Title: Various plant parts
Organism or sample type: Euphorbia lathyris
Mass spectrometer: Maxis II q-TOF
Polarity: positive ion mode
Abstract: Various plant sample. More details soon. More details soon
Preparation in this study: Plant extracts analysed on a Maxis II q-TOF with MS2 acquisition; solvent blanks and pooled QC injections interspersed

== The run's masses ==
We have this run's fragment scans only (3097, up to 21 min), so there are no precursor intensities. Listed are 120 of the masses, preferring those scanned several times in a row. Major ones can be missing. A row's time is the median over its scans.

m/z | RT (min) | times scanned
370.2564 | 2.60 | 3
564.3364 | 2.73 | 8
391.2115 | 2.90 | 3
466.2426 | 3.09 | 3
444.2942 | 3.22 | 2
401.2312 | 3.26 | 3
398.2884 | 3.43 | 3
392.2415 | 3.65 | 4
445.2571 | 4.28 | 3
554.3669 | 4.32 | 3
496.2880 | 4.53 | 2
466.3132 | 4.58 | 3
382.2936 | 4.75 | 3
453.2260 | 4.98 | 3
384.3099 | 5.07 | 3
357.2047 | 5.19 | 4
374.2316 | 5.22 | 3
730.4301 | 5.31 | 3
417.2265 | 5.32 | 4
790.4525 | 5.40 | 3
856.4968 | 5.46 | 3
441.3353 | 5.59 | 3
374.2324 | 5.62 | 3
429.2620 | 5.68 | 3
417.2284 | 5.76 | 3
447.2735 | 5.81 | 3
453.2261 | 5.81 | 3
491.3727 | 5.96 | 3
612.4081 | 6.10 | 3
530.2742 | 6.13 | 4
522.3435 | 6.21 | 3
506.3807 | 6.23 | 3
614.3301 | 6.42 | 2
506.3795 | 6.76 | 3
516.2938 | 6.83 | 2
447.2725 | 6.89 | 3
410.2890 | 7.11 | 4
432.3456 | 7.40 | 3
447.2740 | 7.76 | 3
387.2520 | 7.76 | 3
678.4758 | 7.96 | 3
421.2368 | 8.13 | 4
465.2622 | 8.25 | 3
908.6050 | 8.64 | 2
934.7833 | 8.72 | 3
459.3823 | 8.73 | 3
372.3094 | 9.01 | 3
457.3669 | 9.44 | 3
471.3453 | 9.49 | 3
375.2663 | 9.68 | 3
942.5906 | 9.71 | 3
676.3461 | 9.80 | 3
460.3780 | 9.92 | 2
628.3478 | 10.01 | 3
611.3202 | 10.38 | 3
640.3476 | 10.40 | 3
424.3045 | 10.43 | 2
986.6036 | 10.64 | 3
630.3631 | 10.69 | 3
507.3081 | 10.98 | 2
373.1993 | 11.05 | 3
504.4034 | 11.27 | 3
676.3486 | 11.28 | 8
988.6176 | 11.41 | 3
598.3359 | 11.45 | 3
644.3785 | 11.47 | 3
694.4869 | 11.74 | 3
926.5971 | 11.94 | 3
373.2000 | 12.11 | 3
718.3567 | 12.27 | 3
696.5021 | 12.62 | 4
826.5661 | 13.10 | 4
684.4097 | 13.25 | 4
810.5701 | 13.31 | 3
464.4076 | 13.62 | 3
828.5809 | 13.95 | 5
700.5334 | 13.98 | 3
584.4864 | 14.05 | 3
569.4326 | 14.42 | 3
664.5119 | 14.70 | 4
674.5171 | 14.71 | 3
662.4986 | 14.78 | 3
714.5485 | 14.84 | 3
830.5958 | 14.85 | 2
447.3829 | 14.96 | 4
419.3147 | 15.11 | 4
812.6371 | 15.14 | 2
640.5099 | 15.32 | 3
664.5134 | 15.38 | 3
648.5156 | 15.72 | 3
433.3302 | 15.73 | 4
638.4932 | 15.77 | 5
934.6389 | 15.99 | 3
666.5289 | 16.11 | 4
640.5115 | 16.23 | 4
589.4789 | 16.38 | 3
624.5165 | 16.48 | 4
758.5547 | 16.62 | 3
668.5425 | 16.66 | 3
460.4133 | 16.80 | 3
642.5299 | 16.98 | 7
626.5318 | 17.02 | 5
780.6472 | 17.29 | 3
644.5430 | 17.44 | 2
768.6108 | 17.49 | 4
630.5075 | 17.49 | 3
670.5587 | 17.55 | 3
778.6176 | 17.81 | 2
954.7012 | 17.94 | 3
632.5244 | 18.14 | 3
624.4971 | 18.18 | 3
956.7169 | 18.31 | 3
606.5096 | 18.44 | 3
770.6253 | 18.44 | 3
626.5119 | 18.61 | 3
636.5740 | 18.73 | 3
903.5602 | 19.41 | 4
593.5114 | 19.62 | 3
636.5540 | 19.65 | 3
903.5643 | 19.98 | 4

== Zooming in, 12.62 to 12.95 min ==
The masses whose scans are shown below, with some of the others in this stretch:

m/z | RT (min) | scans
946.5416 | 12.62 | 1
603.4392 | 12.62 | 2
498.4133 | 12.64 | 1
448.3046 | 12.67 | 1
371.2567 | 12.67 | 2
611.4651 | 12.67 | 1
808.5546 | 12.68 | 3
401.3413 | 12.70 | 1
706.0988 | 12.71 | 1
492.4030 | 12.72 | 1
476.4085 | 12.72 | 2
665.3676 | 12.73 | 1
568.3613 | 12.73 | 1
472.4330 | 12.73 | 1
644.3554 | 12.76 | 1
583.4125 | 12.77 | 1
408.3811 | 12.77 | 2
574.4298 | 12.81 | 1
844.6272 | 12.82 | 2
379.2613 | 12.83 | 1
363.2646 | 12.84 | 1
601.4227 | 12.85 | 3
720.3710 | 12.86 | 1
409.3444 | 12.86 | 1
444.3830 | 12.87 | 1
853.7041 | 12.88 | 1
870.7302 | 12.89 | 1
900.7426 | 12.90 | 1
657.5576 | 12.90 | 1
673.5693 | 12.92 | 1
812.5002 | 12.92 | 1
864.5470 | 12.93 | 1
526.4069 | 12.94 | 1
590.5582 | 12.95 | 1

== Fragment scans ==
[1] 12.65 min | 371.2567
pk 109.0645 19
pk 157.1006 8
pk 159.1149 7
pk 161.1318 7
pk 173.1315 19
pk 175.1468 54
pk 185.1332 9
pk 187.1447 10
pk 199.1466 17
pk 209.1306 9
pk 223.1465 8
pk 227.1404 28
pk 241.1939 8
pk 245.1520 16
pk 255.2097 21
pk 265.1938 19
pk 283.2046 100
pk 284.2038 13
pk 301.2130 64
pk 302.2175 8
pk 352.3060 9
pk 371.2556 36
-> Ion formula C24H35O3+; adduct and structure open.
Peaks: 109.0645 = C7H9O+; 157.1006 = C12H13+; 159.1149 = C12H15+; 173.1315 = C13H17+ (loss of C11H18O3); 175.1468 = C13H19+ (loss of C11H16O3); 199.1466 = C15H19+ (loss of C9H16O3); 209.1306 = C16H17+ (loss of C8H18O3); 223.1465 = C17H19+ (loss of C7H16O3); 227.1404 = C16H19O+ (loss of C8H16O2); 241.1939 = C18H25+ (loss of C6H10O3); 245.1520 = C16H21O2+ (loss of C8H14O); 255.2097 = C19H27+ (loss of C5H8O3); 265.1938 = C20H25+ (loss of C4H10O3); 283.2046 = C20H27O+ (loss of C4H8O2); 301.2130 = C20H29O2+ (loss of C4H6O); 371.2556 = C24H35O3+ precursor

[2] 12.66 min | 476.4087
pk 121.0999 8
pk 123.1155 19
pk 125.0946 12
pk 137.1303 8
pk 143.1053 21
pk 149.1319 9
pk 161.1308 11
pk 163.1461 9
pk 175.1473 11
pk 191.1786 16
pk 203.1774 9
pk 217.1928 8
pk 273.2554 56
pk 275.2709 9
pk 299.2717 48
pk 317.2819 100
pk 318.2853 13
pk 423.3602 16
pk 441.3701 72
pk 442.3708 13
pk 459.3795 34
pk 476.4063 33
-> Ion formula C30H54NO3+; adduct and structure open.
Peaks: 123.1155 = C9H15+; 125.0946 = C8H13O+; 143.1053 = C8H15O2+; 175.1473 = C13H19+; 191.1786 = C14H23+; 203.1774 = C15H23+; 217.1928 = C16H25+; 273.2554 = C20H33+; 275.2709 = C20H35+; 299.2717 = C22H35+ (loss of C8H19NO3); 317.2819 = C22H37O+ (loss of C8H17NO2); 423.3602 = C30H47O+ (loss of 2 H2O + NH3); 441.3701 = C30H49O2+ (loss of H2O + NH3); 459.3795 = C30H51O3+ (loss of NH3); 476.4063 = C30H54NO3+ precursor

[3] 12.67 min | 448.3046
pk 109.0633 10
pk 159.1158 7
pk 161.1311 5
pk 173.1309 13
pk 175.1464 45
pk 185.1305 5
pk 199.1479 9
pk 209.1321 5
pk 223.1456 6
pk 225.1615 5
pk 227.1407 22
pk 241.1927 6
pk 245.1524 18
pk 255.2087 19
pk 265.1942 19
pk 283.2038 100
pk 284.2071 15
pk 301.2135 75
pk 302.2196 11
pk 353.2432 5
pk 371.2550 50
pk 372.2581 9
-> Likely formula C26H38O5 ([M+NH4]+, ion C26H42NO5+). Likely class: Prenol lipids.
Peaks: 109.0633 = C7H9O+; 159.1158 = C12H15+; 173.1309 = C13H17+; 175.1464 = C13H19+; 185.1305 = C14H17+; 199.1479 = C15H19+; 209.1321 = C16H17+; 223.1456 = C17H19+; 225.1615 = C17H21+; 227.1407 = C16H19O+; 241.1927 = C18H25+; 245.1524 = C16H21O2+; 255.2087 = C19H27+ (loss of C7H15NO5); 283.2038 = C20H27O+ (loss of C6H15NO4); 301.2135 = C20H29O2+ (loss of C6H13NO3); 353.2432 = C24H33O2+; 371.2550 = C24H35O3+ (loss of C2H7NO2)
Candidates for C26H38O5 [M+NH4]+, with the chance of each: CCCC(=O)OC1C(C)CC2(OC(C)=O)C(=O)C(C)=CC3C(CCC(C)=CC12)C3(C)C: 0.30; CC(=O)OC12CC(C)C(OC(=O)C(C)C)C1C=C(C)CCC1C(C=C(C)C2=O)C1(C)C (in silico): 0.08; not listed: 0.62

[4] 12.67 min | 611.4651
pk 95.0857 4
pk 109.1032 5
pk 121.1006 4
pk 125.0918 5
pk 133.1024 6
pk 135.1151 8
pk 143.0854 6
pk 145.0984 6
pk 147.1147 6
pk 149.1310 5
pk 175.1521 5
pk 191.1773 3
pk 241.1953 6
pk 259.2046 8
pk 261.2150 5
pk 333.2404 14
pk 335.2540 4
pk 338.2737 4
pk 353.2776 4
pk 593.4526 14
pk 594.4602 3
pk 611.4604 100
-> Best ion formula, uncertain: C39H63O5+.

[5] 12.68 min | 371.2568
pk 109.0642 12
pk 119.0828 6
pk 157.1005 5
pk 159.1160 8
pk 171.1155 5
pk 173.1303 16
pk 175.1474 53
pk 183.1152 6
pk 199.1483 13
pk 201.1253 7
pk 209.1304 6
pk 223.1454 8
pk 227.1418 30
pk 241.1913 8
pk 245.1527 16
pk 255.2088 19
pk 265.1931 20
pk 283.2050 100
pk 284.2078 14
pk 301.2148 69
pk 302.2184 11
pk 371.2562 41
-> Ion formula C24H35O3+; adduct and structure open.
Peaks: 109.0642 = C7H9O+; 157.1005 = C12H13+; 159.1160 = C12H15+; 171.1155 = C13H15+; 173.1303 = C13H17+ (loss of C11H18O3); 175.1474 = C13H19+ (loss of C11H16O3); 183.1152 = C14H15+ (loss of C10H20O3); 201.1253 = C14H17O+ (loss of C10H18O2); 209.1304 = C16H17+ (loss of C8H18O3); 223.1454 = C17H19+ (loss of C7H16O3); 227.1418 = C16H19O+ (loss of C8H16O2); 245.1527 = C16H21O2+ (loss of C8H14O); 255.2088 = C19H27+ (loss of C5H8O3); 265.1931 = C20H25+ (loss of C4H10O3); 283.2050 = C20H27O+ (loss of C4H8O2); 301.2148 = C20H29O2+ (loss of C4H6O); 371.2562 = C24H35O3+ precursor

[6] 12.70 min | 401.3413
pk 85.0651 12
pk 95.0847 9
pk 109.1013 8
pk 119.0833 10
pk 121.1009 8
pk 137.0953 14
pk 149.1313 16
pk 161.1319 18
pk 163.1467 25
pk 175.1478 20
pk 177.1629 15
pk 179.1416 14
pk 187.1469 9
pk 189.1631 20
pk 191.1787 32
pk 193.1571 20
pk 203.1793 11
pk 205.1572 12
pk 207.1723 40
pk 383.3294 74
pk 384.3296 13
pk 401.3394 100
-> Likely formula C27H44O2 ([M+H]+, ion C27H45O2+).
Peaks: 85.0651 = C5H9O+; 95.0847 = C7H11+; 109.1013 = C8H13+; 137.0953 = C9H13O+; 163.1467 = C12H19+; 175.1478 = C13H19+; 177.1629 = C13H21+; 179.1416 = C12H19O+; 187.1469 = C14H19+; 189.1631 = C14H21+; 191.1787 = C14H23+; 193.1571 = C13H21O+; 203.1793 = C15H23+ (loss of C12H22O2); 205.1572 = C14H21O+ (loss of C13H24O); 207.1723 = C14H23O+ (loss of C13H22O); 383.3294 = C27H43O+ (loss of H2O); 401.3394 = C27H45O2+ precursor
Candidates for C27H44O2 [M+H]+, with the chance of each: CC1(C)C(O)CCC2(C)C1CCC1(C)C2CCC2C1(C)CCC1(C)CCC3OC321: 0.10; CC12CCC(=O)C1C1CCC3C4(C)CCC(O)C(C)(C)C4CCC3(C)C1(C)CC2: 0.09; not listed: 0.81

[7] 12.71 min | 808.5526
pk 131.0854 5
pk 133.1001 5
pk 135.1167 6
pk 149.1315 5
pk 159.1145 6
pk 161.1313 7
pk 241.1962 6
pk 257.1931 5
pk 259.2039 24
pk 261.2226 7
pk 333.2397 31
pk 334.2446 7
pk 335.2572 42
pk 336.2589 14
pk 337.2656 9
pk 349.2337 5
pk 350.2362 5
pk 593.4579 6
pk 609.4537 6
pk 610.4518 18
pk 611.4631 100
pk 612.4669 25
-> By mass alone: 135.1167 C10H15+. Formula: undetermined. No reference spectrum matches.

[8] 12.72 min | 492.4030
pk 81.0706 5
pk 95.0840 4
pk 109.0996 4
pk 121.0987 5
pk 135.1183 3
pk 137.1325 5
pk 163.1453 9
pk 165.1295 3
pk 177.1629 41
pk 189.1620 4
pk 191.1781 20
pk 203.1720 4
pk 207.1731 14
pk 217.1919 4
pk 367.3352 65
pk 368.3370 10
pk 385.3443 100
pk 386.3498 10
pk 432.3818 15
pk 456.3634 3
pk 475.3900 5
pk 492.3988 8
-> Likely formula C30H50O4 ([M+NH4]+, ion C30H54NO4+).
Peaks: 95.0840 = C7H11+; 109.0996 = C8H13+; 137.1325 = C10H17+; 177.1629 = C13H21+; 191.1781 = C14H23+; 207.1731 = C14H23O+; 367.3352 = C27H43+; 385.3443 = C27H45O+ (loss of C3H9NO3); 432.3818 = C28H50NO2+ (loss of C2H4O2); 492.3988 = C30H54NO4+ precursor

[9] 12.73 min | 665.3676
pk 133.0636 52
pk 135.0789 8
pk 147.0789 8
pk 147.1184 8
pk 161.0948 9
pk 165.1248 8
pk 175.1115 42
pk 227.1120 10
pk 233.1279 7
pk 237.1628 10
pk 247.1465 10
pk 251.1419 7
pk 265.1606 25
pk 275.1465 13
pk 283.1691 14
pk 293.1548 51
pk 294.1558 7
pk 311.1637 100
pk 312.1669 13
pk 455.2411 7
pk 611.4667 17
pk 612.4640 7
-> Best ion formula, uncertain: C39H53O9+.
Peaks: 133.0636 = C9H9O+; 135.0789 = C9H11O+; 147.0789 = C10H11O+; 161.0948 = C11H13O+; 175.1115 = C12H15O+; 227.1120 = C8H19O7+; 237.1628 = C18H21+; 247.1465 = C19H19+; 251.1419 = C18H19O+; 275.1465 = C13H23O6+; 283.1691 = C19H23O2+; 311.1637 = C20H23O3+; 455.2411 = C27H35O6+
Candidates for C39H52O9 [M+H]+, with the chance of each: CC1=CC2C(=O)C3(C=C(C)C(OC(=O)C(C)C(C)C)C3(O)C1O)C(C)CC1(OC(=O)C(C)C(C)C)C2C1(C)COC(=O)c1ccccc1: 0.29; not listed: 0.71

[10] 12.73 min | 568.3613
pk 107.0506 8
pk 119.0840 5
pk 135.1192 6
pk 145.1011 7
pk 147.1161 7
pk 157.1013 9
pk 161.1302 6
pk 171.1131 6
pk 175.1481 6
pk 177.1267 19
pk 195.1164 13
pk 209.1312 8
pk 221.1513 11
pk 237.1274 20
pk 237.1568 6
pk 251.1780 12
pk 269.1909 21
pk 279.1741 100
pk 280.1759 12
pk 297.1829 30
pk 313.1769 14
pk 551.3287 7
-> Best ion formula, uncertain: C34H50NO6+.
Peaks: 119.0840 = C9H11+; 145.1011 = C11H13+; 147.1161 = C11H15+; 157.1013 = C12H13+; 175.1481 = C13H19+; 177.1267 = C12H17O+; 195.1164 = C15H15+; 209.1312 = C16H17+; 221.1513 = C14H21O2+; 237.1274 = C17H17O+; 251.1780 = C19H23+; 279.1741 = C20H23O+; 297.1829 = C20H25O2+; 313.1769 = C20H25O3+

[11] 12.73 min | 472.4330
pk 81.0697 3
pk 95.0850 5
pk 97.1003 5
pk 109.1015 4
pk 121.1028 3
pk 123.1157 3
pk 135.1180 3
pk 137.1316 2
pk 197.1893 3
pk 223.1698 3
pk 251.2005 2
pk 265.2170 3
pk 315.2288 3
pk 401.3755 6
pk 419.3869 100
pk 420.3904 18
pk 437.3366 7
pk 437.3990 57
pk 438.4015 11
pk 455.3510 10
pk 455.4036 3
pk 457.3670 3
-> Likely formula C28H54O4 ([M+NH4]+, ion C28H58NO4+).
Peaks: 95.0850 = C7H11+; 97.1003 = C7H13+; 401.3755 = C28H49O+; 419.3869 = C28H51O2+ (loss of 2 H2O + NH3); 437.3990 = C28H53O3+ (loss of H2O + NH3)

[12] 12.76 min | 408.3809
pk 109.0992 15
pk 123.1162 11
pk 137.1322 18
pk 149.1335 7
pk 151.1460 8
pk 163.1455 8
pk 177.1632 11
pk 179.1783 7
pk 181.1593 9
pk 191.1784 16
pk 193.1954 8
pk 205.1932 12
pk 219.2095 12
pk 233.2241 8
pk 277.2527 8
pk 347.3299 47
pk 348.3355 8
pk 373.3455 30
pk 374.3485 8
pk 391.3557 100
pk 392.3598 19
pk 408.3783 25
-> Likely formula C26H46O2 ([M+NH4]+, ion C26H50NO2+).
Peaks: 123.1162 = C9H15+; 137.1322 = C10H17+; 177.1632 = C13H21+; 179.1783 = C13H23+; 191.1784 = C14H23+; 205.1932 = C15H25+; 219.2095 = C16H27+ (loss of C10H23NO2); 233.2241 = C17H29+ (loss of C9H21NO2); 277.2527 = C19H33O+ (loss of C7H17NO); 347.3299 = C24H43O+ (loss of C2H7NO); 373.3455 = C26H45O+ (loss of H2O + NH3); 391.3557 = C26H47O2+ (loss of NH3); 408.3783 = C26H50NO2+ precursor

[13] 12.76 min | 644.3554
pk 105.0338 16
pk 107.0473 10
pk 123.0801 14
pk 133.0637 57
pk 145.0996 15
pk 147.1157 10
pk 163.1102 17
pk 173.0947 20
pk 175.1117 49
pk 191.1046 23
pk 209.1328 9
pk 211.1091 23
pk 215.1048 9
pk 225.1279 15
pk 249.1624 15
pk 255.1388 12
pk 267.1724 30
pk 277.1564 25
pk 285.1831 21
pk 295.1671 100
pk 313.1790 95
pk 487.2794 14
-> By mass alone: 147.1157 C11H15+, 145.0996 C11H13+, 123.0801 C8H11O+. Formula: undetermined. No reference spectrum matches.

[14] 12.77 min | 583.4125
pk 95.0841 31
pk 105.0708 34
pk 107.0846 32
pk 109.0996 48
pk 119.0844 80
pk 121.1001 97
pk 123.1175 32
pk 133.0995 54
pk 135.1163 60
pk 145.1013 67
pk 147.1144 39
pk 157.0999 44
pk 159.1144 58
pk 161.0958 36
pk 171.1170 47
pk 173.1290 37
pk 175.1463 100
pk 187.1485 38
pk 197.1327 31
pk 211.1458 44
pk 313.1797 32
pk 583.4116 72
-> Likely formula C40H54O3 ([M+H]+, ion C40H55O3+). Likely class: Prenol lipids.
Peaks: 95.0841 = C7H11+; 107.0846 = C8H11+; 109.0996 = C8H13+; 119.0844 = C9H11+; 135.1163 = C10H15+; 145.1013 = C11H13+; 157.0999 = C12H13+; 161.0958 = C11H13O+; 171.1170 = C13H15+; 175.1463 = C13H19+; 211.1458 = C16H19+; 313.1797 = C20H25O3+; 583.4116 = C40H55O3+ precursor

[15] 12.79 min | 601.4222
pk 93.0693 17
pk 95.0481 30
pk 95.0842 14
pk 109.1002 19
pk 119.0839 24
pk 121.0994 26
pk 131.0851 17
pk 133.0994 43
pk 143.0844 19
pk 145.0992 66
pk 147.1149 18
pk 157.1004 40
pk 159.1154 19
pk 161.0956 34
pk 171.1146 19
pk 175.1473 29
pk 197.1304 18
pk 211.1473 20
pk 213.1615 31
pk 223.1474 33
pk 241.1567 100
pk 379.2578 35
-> Ion formula C40H57O4+; adduct and structure open. Likely class: Prenol lipids.
Peaks: 93.0693 = C7H9+; 95.0481 = C6H7O+; 95.0842 = C7H11+; 109.1002 = C8H13+; 119.0839 = C9H11+; 131.0851 = C10H11+; 143.0844 = C11H11+; 157.1004 = C12H13+; 159.1154 = C12H15+; 161.0956 = C11H13O+; 175.1473 = C13H19+; 197.1304 = C15H17+; 211.1473 = C16H19+; 213.1615 = C16H21+; 223.1474 = C17H19+; 241.1567 = C17H21O+

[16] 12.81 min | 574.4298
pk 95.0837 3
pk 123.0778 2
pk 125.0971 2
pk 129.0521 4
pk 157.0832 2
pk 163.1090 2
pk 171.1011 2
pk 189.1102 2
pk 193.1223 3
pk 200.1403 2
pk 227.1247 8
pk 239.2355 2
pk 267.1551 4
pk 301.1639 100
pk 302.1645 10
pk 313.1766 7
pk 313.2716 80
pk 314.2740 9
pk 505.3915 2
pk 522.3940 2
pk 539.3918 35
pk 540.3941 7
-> Best ion formula, uncertain: C31H60NO8+.
Peaks: 301.1639 = C15H25O6+; 313.1766 = C20H25O3+; 313.2716 = C19H37O3+; 539.3918 = C31H55O7+ (loss of H2O + NH3)

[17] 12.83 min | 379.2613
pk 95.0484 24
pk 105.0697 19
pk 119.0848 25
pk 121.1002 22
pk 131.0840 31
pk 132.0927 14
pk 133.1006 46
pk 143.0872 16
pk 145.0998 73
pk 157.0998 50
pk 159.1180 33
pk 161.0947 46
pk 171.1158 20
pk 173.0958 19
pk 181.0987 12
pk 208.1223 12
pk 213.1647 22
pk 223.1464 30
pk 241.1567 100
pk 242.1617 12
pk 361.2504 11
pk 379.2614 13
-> Ion formula C26H35O2+; adduct and structure open. Likely class: Prenol lipids.
Peaks: 95.0484 = C6H7O+; 105.0697 = C8H9+; 119.0848 = C9H11+; 131.0840 = C10H11+; 132.0927 = C10H12+•; 145.0998 = C11H13+; 157.0998 = C12H13+; 161.0947 = C11H13O+; 171.1158 = C13H15+; 173.0958 = C12H13O+; 208.1223 = C16H16+•; 223.1464 = C17H19+ (loss of C9H16O2); 241.1567 = C17H21O+ (loss of C9H14O); 361.2504 = C26H33O+ (loss of H2O); 379.2614 = C26H35O2+ precursor

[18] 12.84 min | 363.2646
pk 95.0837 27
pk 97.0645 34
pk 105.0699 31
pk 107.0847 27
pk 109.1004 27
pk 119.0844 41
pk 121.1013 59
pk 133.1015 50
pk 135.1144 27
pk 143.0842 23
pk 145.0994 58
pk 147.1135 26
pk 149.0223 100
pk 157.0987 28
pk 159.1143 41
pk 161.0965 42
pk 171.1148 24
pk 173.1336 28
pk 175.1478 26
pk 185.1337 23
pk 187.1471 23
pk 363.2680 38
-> Best ion formula, uncertain: C26H35O+. May be an in-source fragment.
Peaks: 97.0645 = C6H9O+; 105.0699 = C8H9+; 107.0847 = C8H11+; 109.1004 = C8H13+; 119.0844 = C9H11+; 143.0842 = C11H11+; 145.0994 = C11H13+; 171.1148 = C13H15+ (loss of C13H20O); 175.1478 = C13H19+ (loss of C13H16O); 187.1471 = C14H19+ (loss of C12H16O); 363.2680 = C26H35O+ precursor

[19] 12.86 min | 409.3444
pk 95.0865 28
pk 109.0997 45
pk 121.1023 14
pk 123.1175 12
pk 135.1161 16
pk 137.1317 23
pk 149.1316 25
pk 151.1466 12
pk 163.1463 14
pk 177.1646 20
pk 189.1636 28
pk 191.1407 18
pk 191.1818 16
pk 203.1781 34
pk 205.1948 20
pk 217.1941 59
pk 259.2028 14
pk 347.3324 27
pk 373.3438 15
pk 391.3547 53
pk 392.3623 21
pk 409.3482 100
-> By mass alone: 151.1466 C11H19+, 137.1317 C10H17+, 135.1161 C10H15+. Formula: undetermined. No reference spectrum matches.

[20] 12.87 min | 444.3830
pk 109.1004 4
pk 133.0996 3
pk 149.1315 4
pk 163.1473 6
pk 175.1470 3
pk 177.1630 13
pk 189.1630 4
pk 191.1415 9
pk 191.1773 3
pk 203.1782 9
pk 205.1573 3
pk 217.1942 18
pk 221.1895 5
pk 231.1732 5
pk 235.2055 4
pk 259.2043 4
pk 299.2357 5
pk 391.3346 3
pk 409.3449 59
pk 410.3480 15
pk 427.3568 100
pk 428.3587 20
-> Ion formula C29H50NO2+; adduct and structure open.
Peaks: 163.1473 = C12H19+; 177.1630 = C13H21+; 189.1630 = C14H21+; 191.1415 = C13H19O+; 203.1782 = C15H23+; 217.1942 = C16H25+; 221.1895 = C15H25O+; 231.1732 = C16H23O+; 299.2357 = C21H31O+ (loss of C8H19NO); 409.3449 = C29H45O+ (loss of H2O + NH3); 427.3568 = C29H47O2+ (loss of NH3)

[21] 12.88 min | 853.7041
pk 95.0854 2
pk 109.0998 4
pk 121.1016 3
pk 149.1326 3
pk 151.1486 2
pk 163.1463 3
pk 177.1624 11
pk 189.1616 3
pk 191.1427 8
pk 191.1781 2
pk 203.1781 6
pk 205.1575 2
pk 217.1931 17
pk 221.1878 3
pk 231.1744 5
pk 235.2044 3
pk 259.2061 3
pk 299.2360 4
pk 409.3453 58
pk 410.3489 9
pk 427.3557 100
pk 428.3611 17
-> Best ion formula, uncertain: C58H93O4+.
Peaks: 177.1624 = C13H21+; 191.1427 = C13H19O+; 203.1781 = C15H23+; 217.1931 = C16H25+; 231.1744 = C16H23O+; 409.3453 = C29H45O+; 427.3557 = C29H47O2+

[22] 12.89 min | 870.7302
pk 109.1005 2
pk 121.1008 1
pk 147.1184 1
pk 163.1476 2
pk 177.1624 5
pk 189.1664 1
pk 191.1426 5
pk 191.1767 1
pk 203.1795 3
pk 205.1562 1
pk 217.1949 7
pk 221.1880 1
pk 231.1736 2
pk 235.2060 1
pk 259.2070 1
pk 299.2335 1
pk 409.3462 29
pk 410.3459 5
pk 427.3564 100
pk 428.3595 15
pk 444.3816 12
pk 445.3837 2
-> Likely formula C29H46O2 ([2M+NH4]+, ion C58H96NO4+). Another ion of the same compound would help confirm this.
Peaks: 177.1624 = C13H21+; 191.1426 = C13H19O+; 217.1949 = C16H25+; 409.3462 = C29H45O+; 427.3564 = C29H47O2+; 444.3816 = C29H50NO2+

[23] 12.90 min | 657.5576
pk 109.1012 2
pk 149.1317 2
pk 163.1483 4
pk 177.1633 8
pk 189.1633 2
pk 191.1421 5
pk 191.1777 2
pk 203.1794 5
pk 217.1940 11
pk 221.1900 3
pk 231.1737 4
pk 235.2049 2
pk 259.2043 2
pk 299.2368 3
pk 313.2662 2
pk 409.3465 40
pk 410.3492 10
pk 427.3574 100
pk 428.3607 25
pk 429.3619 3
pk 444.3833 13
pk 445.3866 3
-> Ranked ion formulas (unconfirmed): C46H73O2+, score 0.55. If C46H73O2+: fragments: 427.3574 C29H47O2+, 409.3465 C29H45O+, 217.1940 C16H25+, 203.1794 C15H23+, 191.1421 C13H19O+, 177.1633 C13H21+, 163.1483 C12H19+. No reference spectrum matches.

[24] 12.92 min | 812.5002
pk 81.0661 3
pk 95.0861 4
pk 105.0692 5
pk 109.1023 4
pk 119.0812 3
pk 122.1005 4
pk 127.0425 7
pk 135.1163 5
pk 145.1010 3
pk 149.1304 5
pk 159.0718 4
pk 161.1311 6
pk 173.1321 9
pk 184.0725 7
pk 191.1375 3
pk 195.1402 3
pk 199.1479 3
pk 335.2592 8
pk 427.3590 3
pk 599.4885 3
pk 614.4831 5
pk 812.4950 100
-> By mass alone: 173.1321 C13H17+, 145.1010 C11H13+, 135.1163 C10H15+, 105.0692 C8H9+. Formula: undetermined. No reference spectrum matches.

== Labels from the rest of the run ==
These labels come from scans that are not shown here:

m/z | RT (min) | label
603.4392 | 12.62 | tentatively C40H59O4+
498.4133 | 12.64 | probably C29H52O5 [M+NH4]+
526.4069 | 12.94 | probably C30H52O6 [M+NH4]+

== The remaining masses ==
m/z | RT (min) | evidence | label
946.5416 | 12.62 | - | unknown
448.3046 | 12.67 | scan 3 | probably C26H38O5 [M+NH4]+
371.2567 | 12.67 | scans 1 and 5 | C24H35O3+
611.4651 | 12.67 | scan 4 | tentatively C39H63O5+
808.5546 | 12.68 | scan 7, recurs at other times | unknown (perhaps background, or a peak's tail)
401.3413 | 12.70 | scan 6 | probably C27H44O2 [M+H]+
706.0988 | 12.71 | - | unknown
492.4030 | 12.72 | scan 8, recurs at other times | probably C30H50O4 [M+NH4]+ (perhaps background, or a peak's tail)
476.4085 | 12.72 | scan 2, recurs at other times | C30H54NO3+ (perhaps background, or a peak's tail)
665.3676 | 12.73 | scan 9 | tentatively C39H53O9+
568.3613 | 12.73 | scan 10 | tentatively C34H50NO6+
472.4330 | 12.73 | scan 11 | probably C28H54O4 [M+NH4]+
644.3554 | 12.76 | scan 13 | unknown
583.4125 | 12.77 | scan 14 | probably C40H54O3 [M+H]+
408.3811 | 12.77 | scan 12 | probably C26H46O2 [M+NH4]+
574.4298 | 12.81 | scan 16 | tentatively C31H60NO8+
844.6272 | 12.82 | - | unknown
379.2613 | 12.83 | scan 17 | C26H35O2+
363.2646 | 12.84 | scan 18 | tentatively C26H35O+
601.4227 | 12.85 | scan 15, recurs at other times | C40H57O4+ (perhaps background, or a peak's tail)
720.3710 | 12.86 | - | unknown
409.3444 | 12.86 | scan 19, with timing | probably [M+H-H2O]+ of the molecule that gives 870.7302 (C29H46O2)
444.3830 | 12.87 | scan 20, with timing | probably [M+NH4]+ of the molecule that gives 870.7302 (C29H46O2)
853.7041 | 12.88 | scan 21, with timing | probably [2M+H]+ of the molecule that gives 870.7302 (C29H46O2)
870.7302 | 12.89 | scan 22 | probably C29H46O2 [2M+NH4]+
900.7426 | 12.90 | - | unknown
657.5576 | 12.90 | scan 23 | unknown
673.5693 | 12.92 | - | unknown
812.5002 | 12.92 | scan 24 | unknown
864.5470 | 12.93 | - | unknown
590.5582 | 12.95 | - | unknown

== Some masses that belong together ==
- At 12.89 min, 4 masses probably come from one molecule, C29H46O2: 870.7302 [2M+NH4]+, 444.3830 [M+NH4]+, 409.3444 [M+H-H2O]+ and 853.7041 [2M+H]+.